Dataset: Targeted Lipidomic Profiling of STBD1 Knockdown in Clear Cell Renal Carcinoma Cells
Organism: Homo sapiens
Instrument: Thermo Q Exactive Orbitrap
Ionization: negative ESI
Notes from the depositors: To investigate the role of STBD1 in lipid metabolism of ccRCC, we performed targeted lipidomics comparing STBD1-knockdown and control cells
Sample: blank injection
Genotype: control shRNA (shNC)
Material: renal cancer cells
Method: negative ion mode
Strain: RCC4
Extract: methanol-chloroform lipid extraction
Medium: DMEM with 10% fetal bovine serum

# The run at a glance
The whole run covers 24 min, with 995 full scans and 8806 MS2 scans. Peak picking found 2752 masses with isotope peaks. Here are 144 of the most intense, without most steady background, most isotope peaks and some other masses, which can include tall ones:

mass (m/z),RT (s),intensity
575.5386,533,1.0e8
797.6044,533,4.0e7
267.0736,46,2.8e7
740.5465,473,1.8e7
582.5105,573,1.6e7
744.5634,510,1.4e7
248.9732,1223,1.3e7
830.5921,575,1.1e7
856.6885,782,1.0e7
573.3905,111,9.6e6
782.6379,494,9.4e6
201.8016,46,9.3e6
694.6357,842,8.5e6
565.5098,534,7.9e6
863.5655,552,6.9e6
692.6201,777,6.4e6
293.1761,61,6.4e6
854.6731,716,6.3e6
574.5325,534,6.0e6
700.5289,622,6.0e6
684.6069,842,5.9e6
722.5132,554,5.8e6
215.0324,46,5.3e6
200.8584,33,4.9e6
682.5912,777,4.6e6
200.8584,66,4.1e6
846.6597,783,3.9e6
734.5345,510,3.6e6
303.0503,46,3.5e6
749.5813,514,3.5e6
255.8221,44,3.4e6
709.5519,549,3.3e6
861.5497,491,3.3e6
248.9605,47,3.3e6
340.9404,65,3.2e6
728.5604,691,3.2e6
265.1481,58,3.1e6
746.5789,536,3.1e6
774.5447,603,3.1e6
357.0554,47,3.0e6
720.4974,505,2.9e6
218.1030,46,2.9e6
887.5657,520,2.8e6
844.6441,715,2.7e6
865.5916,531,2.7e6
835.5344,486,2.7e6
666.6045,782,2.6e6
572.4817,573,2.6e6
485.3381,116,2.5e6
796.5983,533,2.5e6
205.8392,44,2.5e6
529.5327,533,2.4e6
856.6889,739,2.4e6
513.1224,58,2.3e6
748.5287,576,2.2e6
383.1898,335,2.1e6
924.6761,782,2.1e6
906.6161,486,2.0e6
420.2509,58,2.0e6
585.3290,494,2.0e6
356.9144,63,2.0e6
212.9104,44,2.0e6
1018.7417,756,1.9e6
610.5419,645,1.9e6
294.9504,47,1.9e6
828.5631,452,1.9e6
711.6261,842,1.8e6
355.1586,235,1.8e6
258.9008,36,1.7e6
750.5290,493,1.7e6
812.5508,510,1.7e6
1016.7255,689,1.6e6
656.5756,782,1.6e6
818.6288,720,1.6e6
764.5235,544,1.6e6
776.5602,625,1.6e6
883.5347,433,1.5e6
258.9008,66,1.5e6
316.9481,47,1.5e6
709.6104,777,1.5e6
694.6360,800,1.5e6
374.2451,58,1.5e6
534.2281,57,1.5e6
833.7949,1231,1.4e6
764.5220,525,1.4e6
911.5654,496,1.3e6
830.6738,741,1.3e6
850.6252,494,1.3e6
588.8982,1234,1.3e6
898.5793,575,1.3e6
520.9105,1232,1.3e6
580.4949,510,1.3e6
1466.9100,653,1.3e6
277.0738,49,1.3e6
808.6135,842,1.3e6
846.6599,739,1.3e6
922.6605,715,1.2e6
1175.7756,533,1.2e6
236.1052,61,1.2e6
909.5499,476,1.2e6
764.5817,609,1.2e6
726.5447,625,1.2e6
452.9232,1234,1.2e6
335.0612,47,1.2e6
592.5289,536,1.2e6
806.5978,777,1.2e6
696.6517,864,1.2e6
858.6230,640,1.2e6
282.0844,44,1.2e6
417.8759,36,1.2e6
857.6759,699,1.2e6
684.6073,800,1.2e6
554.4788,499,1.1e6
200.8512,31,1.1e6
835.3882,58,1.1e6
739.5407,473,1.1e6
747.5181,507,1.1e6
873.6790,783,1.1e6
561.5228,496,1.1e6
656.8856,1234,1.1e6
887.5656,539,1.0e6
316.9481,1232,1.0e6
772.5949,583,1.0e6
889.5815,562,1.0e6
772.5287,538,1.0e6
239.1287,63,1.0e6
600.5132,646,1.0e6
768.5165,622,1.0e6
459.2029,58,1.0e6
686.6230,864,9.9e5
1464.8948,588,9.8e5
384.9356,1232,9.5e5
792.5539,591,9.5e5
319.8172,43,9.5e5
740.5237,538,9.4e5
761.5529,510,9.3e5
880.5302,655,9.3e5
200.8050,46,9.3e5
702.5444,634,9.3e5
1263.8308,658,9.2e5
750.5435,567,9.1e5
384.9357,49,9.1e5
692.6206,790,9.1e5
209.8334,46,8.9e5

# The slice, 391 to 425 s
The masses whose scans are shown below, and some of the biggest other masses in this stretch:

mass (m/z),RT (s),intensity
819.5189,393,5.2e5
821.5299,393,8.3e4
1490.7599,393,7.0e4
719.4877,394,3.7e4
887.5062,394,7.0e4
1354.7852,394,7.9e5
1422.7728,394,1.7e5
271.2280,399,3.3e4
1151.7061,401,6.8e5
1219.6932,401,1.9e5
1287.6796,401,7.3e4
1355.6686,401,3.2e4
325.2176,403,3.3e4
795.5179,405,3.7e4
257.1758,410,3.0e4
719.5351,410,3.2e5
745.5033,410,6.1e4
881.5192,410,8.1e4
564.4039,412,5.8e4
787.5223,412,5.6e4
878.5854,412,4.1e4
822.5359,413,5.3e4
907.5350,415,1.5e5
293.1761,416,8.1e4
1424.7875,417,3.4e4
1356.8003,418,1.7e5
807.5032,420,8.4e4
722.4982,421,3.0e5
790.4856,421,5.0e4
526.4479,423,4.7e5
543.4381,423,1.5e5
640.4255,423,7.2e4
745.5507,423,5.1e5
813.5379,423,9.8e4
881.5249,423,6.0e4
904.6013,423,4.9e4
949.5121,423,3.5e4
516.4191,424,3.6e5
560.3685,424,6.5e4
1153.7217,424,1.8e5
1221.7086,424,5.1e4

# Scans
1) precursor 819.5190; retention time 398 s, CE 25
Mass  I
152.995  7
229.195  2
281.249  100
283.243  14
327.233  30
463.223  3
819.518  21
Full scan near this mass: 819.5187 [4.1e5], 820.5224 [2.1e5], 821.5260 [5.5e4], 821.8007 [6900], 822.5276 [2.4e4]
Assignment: [M-H]- of PG 18:1_22:6, C46H77O10P (rule-based lipid annotation). Double-bond positions are not determined.
Peaks: 281.249 C18H33O2-; 283.243 C21H31-; 327.233 C22H31O2-; 819.518 C46H76O10P- precursor

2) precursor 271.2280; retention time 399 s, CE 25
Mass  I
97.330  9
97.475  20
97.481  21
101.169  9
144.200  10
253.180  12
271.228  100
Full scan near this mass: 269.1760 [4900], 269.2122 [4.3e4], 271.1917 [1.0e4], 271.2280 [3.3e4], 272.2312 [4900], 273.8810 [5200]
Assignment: Ion formula probably C16H31O3-. This scan alone may not settle the call.

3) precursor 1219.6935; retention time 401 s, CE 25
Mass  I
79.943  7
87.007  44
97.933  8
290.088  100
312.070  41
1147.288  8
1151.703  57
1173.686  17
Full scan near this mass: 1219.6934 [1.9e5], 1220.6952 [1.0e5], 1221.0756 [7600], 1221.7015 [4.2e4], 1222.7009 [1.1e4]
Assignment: Ion formula C58H104N2NaO23-; adduct and structure open. Likely class: Sphingolipids. Another ion of the same compound would help confirm this.
Peaks: 290.088 C11H16NO8-; 312.070 C11H15NNaO8-; 1173.686 C57H102N2NaO21-

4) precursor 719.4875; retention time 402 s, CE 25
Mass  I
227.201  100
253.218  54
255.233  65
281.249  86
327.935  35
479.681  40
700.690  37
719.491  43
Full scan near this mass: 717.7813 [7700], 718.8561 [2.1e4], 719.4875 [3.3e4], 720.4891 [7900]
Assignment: Likely formula C38H73O10P ([M-H]-, ion C38H72O10P-). Likely class: Glycerophospholipids.
Peaks: 227.201 C14H27O2-; 253.218 C16H29O2-; 255.233 C16H31O2-; 281.249 C18H33O2-; 719.491 C38H72O10P- precursor

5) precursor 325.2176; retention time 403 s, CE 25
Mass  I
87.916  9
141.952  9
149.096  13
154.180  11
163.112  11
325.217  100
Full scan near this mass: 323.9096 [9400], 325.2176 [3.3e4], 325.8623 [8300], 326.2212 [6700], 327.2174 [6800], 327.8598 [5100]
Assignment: Ion formula probably C22H29O2-.

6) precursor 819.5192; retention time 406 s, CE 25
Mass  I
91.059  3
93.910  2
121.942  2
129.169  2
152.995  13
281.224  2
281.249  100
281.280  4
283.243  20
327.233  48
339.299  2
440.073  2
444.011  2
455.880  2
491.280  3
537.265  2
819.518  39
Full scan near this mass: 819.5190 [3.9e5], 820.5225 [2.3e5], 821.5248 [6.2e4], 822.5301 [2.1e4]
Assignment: Fragments are those of a phosphatidylglycerol (or its isomer BMP). Mass fits PG 18:1_22:6, C46H77O10P, as [M-H]-.
Peaks: 152.995 C3H6O5P-; 281.249 C18H33O2-; 283.243 C21H31-; 327.233 C22H31O2-; 819.518 C46H76O10P- precursor

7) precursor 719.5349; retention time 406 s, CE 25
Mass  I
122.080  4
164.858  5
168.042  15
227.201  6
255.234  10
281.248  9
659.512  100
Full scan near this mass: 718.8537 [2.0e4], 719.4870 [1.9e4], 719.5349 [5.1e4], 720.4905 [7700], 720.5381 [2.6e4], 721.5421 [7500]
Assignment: SM 32:1;O2, C37H75N2O6P, [M+HCOO]-; sphingomyelin by its class-specific fragments.
Peaks: 168.042 C4H11NO4P-; 227.201 C14H27O2-; 255.234 C16H31O2-; 281.248 C18H33O2-; 659.512 C36H72N2O6P-

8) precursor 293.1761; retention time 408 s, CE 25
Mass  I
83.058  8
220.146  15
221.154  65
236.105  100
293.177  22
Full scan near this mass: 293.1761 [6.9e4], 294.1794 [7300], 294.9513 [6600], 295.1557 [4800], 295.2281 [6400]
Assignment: Likely formula C17H26O4 ([M-H]-, ion C17H25O4-).
Peaks: 220.146 C14H20O2-•; 221.154 C14H21O2-; 236.105 C13H16O4-•; 293.177 C17H25O4- precursor
Ranked candidates for C17H26O4 [M-H]-: CC(C)(C)C1=CC(O)(CCC(=O)O)C=C(C(C)(C)C)C1=O: 37%; CCOC(=O)C1=CC(O)(C(C)(C)C)C(=O)C(C(C)(C)C)=C1: 4%; (3,5-ditert-butyl-4-hydroxyphenyl) 3-hydroxypropanoate, CC(C)(C)c1cc(OC(=O)CCO)cc(C(C)(C)C)c1O: 4%; none of these: 55%

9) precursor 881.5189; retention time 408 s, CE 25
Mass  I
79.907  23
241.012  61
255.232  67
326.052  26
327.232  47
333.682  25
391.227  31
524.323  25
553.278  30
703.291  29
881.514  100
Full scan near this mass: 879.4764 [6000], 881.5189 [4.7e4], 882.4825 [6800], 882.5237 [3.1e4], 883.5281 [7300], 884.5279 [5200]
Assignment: phosphatidylinositol; PI 16:0_22:6; C47H79O13P; [M-H]-.
Peaks: 241.012 C6H10O8P-; 255.232 C16H31O2-; 327.232 C22H31O2-; 391.227 C26H31O3-; 553.278 C25H46O11P-; 881.514 C47H78O13P- precursor

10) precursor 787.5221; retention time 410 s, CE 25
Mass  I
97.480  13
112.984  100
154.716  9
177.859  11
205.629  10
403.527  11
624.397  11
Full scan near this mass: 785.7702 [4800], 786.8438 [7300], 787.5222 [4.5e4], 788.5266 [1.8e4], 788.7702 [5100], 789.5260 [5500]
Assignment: Comes out with scan 7, and the two masses fit one molecule, C37H75N2O6P, as [M+HCOO]- there and [M+HCOO+HCOONa]- here. That would make the ion C39H77N2NaO10P-.

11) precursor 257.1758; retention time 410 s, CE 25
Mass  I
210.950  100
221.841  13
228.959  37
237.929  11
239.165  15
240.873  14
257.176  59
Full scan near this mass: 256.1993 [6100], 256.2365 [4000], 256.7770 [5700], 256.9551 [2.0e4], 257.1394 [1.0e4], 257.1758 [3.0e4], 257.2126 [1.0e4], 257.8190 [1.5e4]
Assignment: Ion formula probably C14H25O4-. Some main peaks are unassigned, so the spectrum may be mixed. The spectrum may be mixed.

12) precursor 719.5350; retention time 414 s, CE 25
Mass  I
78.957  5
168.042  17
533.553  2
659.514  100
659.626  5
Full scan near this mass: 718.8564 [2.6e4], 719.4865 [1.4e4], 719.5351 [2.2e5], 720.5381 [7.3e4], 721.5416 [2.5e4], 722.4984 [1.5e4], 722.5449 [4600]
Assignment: Fragments are those of a sphingomyelin. Mass fits SM 32:1;O2, C37H75N2O6P, as [M+HCOO]-.
Peaks: 168.042 C4H11NO4P-; 659.514 C36H72N2O6P-

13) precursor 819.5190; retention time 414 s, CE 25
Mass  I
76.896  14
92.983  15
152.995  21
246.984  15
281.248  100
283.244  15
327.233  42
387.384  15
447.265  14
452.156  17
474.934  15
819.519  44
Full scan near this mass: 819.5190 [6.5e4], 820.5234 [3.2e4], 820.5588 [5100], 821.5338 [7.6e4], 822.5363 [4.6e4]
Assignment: Fragments are those of a phosphatidylglycerol (or its isomer BMP). Mass fits PG 18:1_22:6, C46H77O10P, as [M-H]-.
Peaks: 152.995 C3H6O5P-; 281.248 C18H33O2-; 283.244 C21H31-; 327.233 C22H31O2-; 387.384 C24H51O3-; 819.519 C46H76O10P- precursor

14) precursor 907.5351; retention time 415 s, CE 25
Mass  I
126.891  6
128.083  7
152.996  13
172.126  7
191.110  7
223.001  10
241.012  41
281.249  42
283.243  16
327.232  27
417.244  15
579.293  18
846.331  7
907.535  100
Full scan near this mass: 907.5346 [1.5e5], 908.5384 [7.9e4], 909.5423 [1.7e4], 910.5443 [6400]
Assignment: The fragments point to phosphatidylinositol: PI 18:1_22:6, C49H81O13P, [M-H]-.
Peaks: 152.996 C3H6O5P-; 172.126 C13H16-•; 223.001 C6H8O7P-; 241.012 C6H10O8P-; 281.249 C18H33O2-; 283.243 C21H31-; 327.232 C22H31O2-; 417.244 C28H33O3-; 579.293 C27H48O11P-; 907.535 C49H80O13P- precursor

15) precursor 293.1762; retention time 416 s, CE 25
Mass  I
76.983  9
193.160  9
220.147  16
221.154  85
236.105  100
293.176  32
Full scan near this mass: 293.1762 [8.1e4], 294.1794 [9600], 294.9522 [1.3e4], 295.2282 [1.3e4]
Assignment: Likely formula C17H26O4 ([M-H]-, ion C17H25O4-).
Peaks: 193.160 C13H21O-; 220.147 C14H20O2-•; 221.154 C14H21O2-; 236.105 C13H16O4-•; 293.176 C17H25O4- precursor
Ranked candidates for C17H26O4 [M-H]-: CC(C)(C)C1=CC(O)(CCC(=O)O)C=C(C(C)(C)C)C1=O: 5%; CCOC(=O)C1=CC(O)(C(C)(C)C)C(=O)C(C(C)(C)C)=C1: 4%; CCOC(=O)c1cc(O)c(C(C)(C)C)c(C(C)(C)C)c1O (in silico): 4%; none of these: 87%

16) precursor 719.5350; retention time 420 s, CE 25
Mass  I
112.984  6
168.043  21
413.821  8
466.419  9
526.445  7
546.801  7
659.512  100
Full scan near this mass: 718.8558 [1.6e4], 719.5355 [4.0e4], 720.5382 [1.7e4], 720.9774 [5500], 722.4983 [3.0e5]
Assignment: Fragments are those of a sphingomyelin. Mass fits SM 32:1;O2, C37H75N2O6P, as [M+HCOO]-.
Peaks: 168.043 C4H11NO4P-; 659.512 C36H72N2O6P-

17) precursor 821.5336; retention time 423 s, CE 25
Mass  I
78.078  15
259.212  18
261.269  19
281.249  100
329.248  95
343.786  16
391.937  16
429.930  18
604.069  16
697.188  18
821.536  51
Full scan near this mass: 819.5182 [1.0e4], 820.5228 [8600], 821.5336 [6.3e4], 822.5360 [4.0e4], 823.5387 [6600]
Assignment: Likely formula C46H79O10P ([M-H]-, ion C46H78O10P-). Likely class: Glycerophospholipids.
Peaks: 281.249 C18H33O2-; 329.248 C22H33O2-; 821.536 C46H78O10P- precursor

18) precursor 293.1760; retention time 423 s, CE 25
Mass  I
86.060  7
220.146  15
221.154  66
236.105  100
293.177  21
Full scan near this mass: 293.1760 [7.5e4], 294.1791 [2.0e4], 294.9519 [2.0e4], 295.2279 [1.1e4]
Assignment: Likely formula C17H26O4 ([M-H]-, ion C17H25O4-).
Peaks: 220.146 C14H20O2-•; 221.154 C14H21O2-; 236.105 C13H16O4-•; 293.177 C17H25O4- precursor
Ranked candidates for C17H26O4 [M-H]-: CC(C)(C)C1=CC(O)(CCC(=O)O)C=C(C(C)(C)C)C1=O: 37%; CCOC(=O)C1=CC(O)(C(C)(C)C)C(=O)C(C(C)(C)C)=C1: 4%; (3,5-ditert-butyl-4-hydroxyphenyl) 3-hydroxypropanoate, CC(C)(C)c1cc(OC(=O)CCO)cc(C(C)(C)C)c1O: 4%; none of these: 55%

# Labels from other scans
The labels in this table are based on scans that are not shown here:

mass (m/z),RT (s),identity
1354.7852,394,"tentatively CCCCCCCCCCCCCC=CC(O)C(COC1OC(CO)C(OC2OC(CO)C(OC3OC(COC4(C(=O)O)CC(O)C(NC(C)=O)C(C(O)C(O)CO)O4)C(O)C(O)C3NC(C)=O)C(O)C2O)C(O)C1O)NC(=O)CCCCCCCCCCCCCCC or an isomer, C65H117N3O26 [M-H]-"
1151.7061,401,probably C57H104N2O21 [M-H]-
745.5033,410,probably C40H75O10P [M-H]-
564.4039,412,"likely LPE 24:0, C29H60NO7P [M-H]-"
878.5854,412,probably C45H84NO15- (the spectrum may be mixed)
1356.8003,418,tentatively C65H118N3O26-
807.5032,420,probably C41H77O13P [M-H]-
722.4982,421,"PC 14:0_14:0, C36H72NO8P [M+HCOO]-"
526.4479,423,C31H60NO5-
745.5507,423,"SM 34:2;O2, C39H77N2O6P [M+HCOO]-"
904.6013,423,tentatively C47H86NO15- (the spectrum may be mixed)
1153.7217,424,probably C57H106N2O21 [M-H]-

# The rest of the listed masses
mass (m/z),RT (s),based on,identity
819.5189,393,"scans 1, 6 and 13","PG 18:1_22:6 or its isomer BMP, C46H77O10P [M-H]-"
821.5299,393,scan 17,probably C46H79O10P [M-H]-
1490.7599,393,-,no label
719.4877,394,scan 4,probably C38H73O10P [M-H]-
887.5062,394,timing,probably [M-H+HCOONa]- of the molecule that gives 819.5189 (PG 18:1_22:6 or its isomer BMP)
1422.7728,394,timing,probably [M-H+HCOONa]- of the molecule that gives 1354.7852 (C65H117N3O26)
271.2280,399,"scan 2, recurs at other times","tentatively C16H31O3- (perhaps background, or a peak's tail)"
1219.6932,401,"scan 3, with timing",probably [M-H+HCOONa]- of the molecule that gives 1151.7061 (C57H104N2O21)
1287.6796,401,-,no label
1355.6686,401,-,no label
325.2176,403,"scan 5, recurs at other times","tentatively C22H29O2- (perhaps background, or a peak's tail)"
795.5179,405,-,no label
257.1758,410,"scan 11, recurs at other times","tentatively C14H25O4- (the spectrum may be mixed) (perhaps background, or a peak's tail)"
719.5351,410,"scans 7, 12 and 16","SM 32:1;O2, C37H75N2O6P [M+HCOO]-"
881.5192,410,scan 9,"PI 16:0_22:6, C47H79O13P [M-H]-"
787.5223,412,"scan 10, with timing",probably [M+HCOO+HCOONa]- of the molecule that gives 719.5351 (SM 32:1;O2)
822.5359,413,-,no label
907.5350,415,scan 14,"PI 18:1_22:6, C49H81O13P [M-H]-"
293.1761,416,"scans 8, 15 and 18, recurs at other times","probably C17H26O4 [M-H]- (perhaps background, or a peak's tail)"
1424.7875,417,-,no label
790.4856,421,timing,probably [M+HCOO+HCOONa]- of the molecule that gives 722.4982 (PC 14:0_14:0)
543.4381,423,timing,probably [M+NO3]- of the molecule that gives 526.4479 (C30H59NO3)
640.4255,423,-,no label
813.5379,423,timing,probably [M+HCOO+HCOONa]- of the molecule that gives 745.5507 (SM 34:2;O2)
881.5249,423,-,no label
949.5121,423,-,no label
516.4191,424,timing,probably [M+Cl]- of the molecule that gives 526.4479 (C30H59NO3)
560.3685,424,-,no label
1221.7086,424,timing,probably [M-H+HCOONa]- of the molecule that gives 1153.7217 (C57H106N2O21)

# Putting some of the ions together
- At 393 s, 2 masses probably come from one molecule, PG 18:1_22:6 or its isomer BMP (C46H77O10P): 819.5189 [M-H]- and 887.5062 [M-H+HCOONa]-.
- At 394 s, 2 masses probably come from one molecule, tentatively CCCCCCCCCCCCCC=CC(O)C(COC1OC(CO)C(OC2OC(CO)C(OC3OC(COC4(C(=O)O)CC(O)C(NC(C)=O)C(C(O)C(O)CO)O4)C(O)C(O)C3NC(C)=O)C(O)C2O)C(O)C1O)NC(=O)CCCCCCCCCCCCCCC or an isomer (C65H117N3O26): 1354.7852 [M-H]- and 1422.7728 [M-H+HCOONa]-.
- At 401 s, 2 masses probably come from one molecule, C57H104N2O21: 1151.7061 [M-H]- and 1219.6932 [M-H+HCOONa]-.
- At 410 s, 2 masses probably come from one molecule, SM 32:1;O2 (C37H75N2O6P): 719.5351 [M+HCOO]- and 787.5223 [M+HCOO+HCOONa]-.
- At 421 s, 2 masses probably come from one molecule, PC 14:0_14:0 (C36H72NO8P): 722.4982 [M+HCOO]- and 790.4856 [M+HCOO+HCOONa]-.
- At 423 s, 2 masses probably come from one molecule, SM 34:2;O2 (C39H77N2O6P): 745.5507 [M+HCOO]- and 813.5379 [M+HCOO+HCOONa]-.
- At 423 s, 3 masses probably come from one molecule, C30H59NO3: 526.4479 [M+HCOO]-, 516.4191 [M+Cl]- and 543.4381 [M+NO3]-.
- At 424 s, 2 masses probably come from one molecule, C57H106N2O21: 1153.7217 [M-H]- and 1221.7086 [M-H+HCOONa]-.